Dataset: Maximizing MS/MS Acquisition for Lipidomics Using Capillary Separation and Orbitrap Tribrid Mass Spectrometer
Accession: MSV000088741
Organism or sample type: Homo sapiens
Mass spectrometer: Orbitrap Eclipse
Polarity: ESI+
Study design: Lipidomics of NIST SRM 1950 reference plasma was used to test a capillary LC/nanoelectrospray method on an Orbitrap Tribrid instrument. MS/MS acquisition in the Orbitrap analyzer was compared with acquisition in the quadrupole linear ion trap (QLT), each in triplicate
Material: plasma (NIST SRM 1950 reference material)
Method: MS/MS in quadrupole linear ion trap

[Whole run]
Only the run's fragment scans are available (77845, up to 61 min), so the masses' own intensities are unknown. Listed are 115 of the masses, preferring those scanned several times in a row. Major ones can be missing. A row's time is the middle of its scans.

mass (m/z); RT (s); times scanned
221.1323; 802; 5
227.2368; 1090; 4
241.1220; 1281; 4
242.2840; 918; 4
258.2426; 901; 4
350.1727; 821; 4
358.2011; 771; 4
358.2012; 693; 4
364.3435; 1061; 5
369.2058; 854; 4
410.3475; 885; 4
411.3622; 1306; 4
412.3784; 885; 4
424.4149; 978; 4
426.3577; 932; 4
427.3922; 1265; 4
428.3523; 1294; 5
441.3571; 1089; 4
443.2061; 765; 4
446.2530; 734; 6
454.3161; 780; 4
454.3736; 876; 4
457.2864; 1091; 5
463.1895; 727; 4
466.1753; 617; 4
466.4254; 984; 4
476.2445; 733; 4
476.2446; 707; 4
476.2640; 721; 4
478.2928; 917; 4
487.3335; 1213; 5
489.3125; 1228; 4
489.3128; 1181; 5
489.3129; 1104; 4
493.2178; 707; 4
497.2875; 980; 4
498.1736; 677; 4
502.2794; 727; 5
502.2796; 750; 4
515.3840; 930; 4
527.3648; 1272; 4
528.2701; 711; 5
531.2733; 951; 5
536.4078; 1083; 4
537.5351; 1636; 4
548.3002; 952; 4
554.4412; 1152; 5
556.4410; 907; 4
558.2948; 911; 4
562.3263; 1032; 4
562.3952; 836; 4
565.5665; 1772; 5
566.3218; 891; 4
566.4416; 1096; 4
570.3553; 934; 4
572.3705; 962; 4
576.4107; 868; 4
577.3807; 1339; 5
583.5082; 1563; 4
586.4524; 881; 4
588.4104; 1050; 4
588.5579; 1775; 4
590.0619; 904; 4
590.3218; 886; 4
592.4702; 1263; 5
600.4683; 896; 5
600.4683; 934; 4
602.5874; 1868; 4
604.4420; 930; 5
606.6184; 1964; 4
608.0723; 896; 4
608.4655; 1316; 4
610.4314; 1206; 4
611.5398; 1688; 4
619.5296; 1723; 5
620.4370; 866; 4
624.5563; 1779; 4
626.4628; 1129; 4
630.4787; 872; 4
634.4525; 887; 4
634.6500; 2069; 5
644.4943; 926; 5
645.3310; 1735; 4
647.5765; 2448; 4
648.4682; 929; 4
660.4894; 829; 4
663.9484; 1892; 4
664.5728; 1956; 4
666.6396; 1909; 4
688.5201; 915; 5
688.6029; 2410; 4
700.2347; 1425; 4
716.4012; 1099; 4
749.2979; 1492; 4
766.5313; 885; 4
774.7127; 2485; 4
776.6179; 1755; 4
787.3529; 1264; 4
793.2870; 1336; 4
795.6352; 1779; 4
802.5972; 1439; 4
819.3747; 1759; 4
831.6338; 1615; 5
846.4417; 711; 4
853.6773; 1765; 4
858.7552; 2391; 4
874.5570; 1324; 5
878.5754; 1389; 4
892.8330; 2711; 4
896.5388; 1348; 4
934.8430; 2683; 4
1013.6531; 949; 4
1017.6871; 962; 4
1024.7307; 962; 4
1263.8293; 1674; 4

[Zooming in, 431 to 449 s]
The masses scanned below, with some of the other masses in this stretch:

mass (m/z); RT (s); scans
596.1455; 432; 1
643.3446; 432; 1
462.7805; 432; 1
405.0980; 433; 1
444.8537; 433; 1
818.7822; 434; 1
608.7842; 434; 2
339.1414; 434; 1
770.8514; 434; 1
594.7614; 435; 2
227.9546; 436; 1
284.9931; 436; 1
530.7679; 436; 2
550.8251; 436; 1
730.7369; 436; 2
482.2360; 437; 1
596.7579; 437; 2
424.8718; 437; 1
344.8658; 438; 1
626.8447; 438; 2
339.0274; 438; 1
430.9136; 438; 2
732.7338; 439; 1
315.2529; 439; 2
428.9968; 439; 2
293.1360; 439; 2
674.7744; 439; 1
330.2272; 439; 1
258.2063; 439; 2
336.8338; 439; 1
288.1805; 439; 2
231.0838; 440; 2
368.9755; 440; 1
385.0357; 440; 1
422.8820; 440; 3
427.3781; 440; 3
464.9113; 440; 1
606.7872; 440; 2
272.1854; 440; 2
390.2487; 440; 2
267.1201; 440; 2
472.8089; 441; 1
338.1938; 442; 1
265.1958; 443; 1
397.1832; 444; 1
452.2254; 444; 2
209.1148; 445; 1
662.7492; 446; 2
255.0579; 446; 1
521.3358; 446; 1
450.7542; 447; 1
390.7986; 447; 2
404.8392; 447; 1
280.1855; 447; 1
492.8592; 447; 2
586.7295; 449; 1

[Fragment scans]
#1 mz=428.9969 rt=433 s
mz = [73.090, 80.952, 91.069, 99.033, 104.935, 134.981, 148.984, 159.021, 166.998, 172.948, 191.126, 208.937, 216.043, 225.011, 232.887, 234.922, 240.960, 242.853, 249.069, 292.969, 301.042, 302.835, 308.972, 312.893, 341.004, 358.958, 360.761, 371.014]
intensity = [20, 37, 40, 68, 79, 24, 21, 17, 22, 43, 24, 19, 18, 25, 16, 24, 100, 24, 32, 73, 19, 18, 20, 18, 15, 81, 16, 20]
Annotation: Likely inorganic or metal-containing ion.

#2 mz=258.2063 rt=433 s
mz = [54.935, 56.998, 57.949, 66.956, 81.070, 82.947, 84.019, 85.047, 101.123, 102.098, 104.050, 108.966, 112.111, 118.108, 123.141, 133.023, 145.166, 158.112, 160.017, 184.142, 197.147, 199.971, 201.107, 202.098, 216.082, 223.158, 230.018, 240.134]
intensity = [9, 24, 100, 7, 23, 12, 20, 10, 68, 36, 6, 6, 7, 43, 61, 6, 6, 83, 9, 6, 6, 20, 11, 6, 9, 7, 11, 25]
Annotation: Ion formula probably C14H28NO3+. Much of the strong signal is not assigned to this ion.

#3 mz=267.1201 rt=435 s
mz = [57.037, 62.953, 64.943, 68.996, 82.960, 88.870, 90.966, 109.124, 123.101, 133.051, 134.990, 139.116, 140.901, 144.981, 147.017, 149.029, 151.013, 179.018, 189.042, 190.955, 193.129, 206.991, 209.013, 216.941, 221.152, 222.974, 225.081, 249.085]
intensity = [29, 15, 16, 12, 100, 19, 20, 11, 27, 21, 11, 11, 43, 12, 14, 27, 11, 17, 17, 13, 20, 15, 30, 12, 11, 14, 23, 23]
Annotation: No annotation.

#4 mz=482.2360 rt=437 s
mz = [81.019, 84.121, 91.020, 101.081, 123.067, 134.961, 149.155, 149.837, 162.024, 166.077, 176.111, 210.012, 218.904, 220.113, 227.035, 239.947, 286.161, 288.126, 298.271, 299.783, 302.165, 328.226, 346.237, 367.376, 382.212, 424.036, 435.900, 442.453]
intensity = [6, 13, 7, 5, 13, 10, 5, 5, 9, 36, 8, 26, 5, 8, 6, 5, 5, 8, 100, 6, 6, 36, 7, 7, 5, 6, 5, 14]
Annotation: Ion formula probably C22H37NNaO9+. This ion alone may not settle the call.

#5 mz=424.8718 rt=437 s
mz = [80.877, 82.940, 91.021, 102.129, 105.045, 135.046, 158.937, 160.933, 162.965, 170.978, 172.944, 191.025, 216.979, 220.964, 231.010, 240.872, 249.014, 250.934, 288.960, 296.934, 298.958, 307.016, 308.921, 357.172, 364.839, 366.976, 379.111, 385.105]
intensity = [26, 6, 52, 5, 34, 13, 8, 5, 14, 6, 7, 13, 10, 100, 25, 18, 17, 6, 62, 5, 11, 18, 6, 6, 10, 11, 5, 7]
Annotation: Likely inorganic or metal-containing ion.

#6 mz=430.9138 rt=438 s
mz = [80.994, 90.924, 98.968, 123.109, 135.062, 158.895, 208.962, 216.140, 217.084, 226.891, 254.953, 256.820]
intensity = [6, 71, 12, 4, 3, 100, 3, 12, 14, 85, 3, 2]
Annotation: Likely salt cluster ion.

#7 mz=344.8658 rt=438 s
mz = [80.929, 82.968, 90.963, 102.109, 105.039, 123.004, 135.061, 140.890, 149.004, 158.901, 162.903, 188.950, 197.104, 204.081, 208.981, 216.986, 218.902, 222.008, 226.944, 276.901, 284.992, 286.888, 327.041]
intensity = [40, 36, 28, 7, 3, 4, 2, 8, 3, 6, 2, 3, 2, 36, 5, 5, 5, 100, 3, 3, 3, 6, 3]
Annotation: Likely inorganic or metal-containing ion. This scan alone may not settle the call.

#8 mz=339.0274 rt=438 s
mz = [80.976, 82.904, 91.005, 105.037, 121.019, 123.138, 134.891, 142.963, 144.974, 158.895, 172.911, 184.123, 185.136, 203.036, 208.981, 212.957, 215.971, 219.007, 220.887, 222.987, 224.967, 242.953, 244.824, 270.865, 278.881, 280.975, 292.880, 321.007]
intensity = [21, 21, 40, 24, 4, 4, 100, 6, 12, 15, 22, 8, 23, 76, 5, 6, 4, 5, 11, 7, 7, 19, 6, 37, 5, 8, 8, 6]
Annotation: Likely inorganic or metal-containing ion.

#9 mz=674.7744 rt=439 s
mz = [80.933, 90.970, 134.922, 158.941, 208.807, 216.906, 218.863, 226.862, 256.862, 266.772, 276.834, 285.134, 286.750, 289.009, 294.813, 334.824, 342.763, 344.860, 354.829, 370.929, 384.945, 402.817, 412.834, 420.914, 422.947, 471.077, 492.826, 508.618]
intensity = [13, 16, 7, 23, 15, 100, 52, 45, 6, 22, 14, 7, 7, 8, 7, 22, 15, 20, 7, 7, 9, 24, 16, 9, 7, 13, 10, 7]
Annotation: Likely inorganic or metal-containing ion.

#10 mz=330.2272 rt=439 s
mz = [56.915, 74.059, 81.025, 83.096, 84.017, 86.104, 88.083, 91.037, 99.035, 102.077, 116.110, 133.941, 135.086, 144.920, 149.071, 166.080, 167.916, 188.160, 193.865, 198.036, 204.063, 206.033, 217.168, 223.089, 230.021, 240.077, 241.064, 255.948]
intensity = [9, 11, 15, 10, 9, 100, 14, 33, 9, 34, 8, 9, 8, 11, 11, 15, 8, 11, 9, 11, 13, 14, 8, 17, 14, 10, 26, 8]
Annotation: Ion formula probably C17H32NO5+. Much of the strong signal is not assigned to this ion.

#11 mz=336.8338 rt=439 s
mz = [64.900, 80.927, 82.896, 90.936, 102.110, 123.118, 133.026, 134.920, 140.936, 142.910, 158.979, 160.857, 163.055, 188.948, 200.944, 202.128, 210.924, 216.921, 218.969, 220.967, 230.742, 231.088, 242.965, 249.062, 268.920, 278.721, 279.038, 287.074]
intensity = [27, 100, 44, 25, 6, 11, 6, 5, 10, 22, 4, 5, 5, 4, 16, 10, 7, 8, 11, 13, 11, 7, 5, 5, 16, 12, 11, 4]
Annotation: Likely inorganic or metal-containing ion.

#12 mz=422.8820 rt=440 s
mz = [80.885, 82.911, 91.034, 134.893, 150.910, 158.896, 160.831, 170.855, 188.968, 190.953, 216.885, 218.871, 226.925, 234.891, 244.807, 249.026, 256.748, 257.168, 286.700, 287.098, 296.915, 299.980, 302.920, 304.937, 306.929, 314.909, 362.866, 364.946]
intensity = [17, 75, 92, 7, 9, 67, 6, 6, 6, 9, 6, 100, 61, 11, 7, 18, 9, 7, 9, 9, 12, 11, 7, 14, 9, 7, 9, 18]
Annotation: Likely inorganic or metal-containing ion.

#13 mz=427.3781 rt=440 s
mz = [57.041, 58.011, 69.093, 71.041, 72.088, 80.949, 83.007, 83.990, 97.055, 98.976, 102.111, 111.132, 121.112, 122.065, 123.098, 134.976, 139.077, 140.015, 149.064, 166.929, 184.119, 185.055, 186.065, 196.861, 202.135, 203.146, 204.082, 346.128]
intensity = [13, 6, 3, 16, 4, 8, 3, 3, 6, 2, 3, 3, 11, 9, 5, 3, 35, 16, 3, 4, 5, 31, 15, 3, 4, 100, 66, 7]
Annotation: Ion formula C26H51O4+; adduct and structure open. This scan alone may not settle the call. Much of the strong signal is not assigned to this ion.

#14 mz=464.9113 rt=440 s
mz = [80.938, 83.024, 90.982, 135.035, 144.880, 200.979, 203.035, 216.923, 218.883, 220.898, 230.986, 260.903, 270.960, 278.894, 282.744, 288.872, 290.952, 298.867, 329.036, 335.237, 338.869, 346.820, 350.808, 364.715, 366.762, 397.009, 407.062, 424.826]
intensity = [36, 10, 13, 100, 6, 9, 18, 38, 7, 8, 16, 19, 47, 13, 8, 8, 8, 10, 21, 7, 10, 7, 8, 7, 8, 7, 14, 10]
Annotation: Likely inorganic or metal-containing ion.

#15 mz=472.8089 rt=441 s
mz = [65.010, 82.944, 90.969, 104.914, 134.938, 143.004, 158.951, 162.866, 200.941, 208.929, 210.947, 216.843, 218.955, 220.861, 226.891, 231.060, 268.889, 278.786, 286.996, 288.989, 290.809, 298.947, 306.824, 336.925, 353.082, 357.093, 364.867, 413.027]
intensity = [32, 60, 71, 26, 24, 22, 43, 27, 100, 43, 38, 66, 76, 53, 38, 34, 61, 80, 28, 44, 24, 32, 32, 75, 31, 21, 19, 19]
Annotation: Likely inorganic or metal-containing ion.

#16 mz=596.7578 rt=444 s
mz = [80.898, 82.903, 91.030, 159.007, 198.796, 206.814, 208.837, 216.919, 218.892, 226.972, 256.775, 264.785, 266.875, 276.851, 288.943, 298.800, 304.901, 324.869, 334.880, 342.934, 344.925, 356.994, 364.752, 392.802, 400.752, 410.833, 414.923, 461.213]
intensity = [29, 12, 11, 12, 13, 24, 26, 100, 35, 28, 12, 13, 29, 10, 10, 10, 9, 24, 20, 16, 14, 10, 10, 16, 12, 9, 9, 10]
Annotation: Likely inorganic or metal-containing ion.

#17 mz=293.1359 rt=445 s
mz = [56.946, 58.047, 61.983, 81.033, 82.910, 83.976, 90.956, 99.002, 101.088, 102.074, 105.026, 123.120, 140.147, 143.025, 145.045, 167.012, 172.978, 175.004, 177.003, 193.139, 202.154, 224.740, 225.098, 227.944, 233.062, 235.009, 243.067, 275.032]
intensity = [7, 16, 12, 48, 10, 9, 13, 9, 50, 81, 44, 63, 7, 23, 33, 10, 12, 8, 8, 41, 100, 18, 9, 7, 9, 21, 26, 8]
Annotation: Not annotated.

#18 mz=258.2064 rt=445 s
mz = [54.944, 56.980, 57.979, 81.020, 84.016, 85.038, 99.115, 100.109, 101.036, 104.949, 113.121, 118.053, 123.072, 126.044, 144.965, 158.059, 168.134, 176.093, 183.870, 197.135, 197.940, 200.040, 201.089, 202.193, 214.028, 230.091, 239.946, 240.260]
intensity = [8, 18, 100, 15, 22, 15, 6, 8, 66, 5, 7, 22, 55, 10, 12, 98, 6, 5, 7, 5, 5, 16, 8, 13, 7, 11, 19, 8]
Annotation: Ion formula probably C14H28NO3+. Much of the strong signal is not assigned to this ion.

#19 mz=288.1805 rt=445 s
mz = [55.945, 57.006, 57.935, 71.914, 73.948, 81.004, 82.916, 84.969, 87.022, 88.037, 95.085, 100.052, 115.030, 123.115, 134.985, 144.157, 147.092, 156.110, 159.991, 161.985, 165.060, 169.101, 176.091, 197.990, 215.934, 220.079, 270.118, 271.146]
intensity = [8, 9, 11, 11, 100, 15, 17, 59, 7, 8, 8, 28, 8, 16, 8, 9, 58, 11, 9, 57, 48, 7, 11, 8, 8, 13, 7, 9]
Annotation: No confident match or formula.

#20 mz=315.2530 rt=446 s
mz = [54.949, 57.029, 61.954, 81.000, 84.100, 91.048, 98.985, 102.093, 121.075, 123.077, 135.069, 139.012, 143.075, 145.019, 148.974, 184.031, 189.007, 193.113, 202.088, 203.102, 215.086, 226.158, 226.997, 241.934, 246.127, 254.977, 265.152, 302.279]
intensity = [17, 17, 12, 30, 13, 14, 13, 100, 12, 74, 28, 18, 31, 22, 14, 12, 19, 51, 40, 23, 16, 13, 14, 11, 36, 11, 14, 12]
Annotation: Ion formula probably C18H35O4+. Much of the strong signal is not assigned to this ion.

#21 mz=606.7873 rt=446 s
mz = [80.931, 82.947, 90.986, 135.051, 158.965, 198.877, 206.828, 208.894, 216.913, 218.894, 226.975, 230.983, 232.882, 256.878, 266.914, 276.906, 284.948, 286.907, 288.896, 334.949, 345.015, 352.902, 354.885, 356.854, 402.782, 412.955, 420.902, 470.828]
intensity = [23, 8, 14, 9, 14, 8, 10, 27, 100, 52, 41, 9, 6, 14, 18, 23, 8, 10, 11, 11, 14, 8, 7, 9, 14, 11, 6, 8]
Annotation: Likely inorganic or metal-containing ion.

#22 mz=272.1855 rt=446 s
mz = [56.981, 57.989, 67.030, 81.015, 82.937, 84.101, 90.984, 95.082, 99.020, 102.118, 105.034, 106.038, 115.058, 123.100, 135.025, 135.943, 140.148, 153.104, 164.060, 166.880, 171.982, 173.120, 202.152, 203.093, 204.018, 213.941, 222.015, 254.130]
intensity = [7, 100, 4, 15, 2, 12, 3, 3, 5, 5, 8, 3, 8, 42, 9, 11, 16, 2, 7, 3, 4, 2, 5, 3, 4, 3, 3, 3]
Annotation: Ion formula C14H26NO4+; adduct and structure open. This scan alone may not settle the call. Much of the strong signal is not assigned to this ion.

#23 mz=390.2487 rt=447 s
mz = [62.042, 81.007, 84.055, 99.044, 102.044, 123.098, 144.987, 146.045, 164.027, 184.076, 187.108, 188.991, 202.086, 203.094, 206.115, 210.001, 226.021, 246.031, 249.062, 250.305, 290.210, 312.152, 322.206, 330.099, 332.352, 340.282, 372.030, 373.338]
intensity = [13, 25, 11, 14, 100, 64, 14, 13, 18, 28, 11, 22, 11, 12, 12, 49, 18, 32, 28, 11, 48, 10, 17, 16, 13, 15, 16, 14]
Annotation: Unassigned.

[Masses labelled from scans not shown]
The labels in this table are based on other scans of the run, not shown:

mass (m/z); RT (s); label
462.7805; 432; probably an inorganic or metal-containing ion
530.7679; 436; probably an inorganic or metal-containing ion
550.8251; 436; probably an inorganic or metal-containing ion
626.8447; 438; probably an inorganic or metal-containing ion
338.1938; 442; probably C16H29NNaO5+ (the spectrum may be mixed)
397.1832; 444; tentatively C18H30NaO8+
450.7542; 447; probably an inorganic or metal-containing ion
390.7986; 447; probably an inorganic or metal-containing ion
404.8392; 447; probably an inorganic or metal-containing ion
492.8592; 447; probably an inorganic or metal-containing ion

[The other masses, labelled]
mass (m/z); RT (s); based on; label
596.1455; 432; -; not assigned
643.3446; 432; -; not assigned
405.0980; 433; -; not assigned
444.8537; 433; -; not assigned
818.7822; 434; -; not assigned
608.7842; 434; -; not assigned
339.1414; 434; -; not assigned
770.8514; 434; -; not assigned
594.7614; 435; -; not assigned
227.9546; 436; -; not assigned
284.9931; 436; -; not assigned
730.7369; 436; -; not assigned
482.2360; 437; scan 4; tentatively C22H37NNaO9+
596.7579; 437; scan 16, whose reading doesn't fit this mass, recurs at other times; not assigned (perhaps background, or a peak's tail)
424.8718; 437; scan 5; probably an inorganic or metal-containing ion
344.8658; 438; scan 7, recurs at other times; probably an inorganic or metal-containing ion (perhaps background, or a peak's tail)
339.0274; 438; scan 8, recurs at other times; probably an inorganic or metal-containing ion (perhaps background, or a peak's tail)
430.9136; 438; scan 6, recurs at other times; probably a salt cluster ion (perhaps background, or a peak's tail)
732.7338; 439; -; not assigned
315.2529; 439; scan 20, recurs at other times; tentatively C18H35O4+ (the spectrum may be mixed) (perhaps background, or a peak's tail)
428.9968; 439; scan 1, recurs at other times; probably an inorganic or metal-containing ion (perhaps background, or a peak's tail)
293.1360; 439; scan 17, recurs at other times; not assigned (perhaps background, or a peak's tail)
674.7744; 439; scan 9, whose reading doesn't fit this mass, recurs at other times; not assigned (perhaps background, or a peak's tail)
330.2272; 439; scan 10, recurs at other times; tentatively C17H32NO5+ (the spectrum may be mixed) (perhaps background, or a peak's tail)
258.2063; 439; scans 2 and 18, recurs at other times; tentatively C14H28NO3+ (the spectrum may be mixed) (perhaps background, or a peak's tail)
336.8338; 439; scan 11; probably an inorganic or metal-containing ion
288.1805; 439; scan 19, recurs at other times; not assigned (perhaps background, or a peak's tail)
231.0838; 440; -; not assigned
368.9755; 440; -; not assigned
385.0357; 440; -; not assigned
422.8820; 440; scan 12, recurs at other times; probably an inorganic or metal-containing ion (perhaps background, or a peak's tail)
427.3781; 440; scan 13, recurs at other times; probably C26H51O4+ (the spectrum may be mixed) (perhaps background, or a peak's tail)
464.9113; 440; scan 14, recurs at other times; probably an inorganic or metal-containing ion (perhaps background, or a peak's tail)
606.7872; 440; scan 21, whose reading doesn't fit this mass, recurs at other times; not assigned (perhaps background, or a peak's tail)
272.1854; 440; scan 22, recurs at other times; probably C14H26NO4+ (the spectrum may be mixed) (perhaps background, or a peak's tail)
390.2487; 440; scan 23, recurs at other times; not assigned (perhaps background, or a peak's tail)
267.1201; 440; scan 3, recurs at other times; not assigned (perhaps background, or a peak's tail)
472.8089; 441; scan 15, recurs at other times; probably an inorganic or metal-containing ion (perhaps background, or a peak's tail)
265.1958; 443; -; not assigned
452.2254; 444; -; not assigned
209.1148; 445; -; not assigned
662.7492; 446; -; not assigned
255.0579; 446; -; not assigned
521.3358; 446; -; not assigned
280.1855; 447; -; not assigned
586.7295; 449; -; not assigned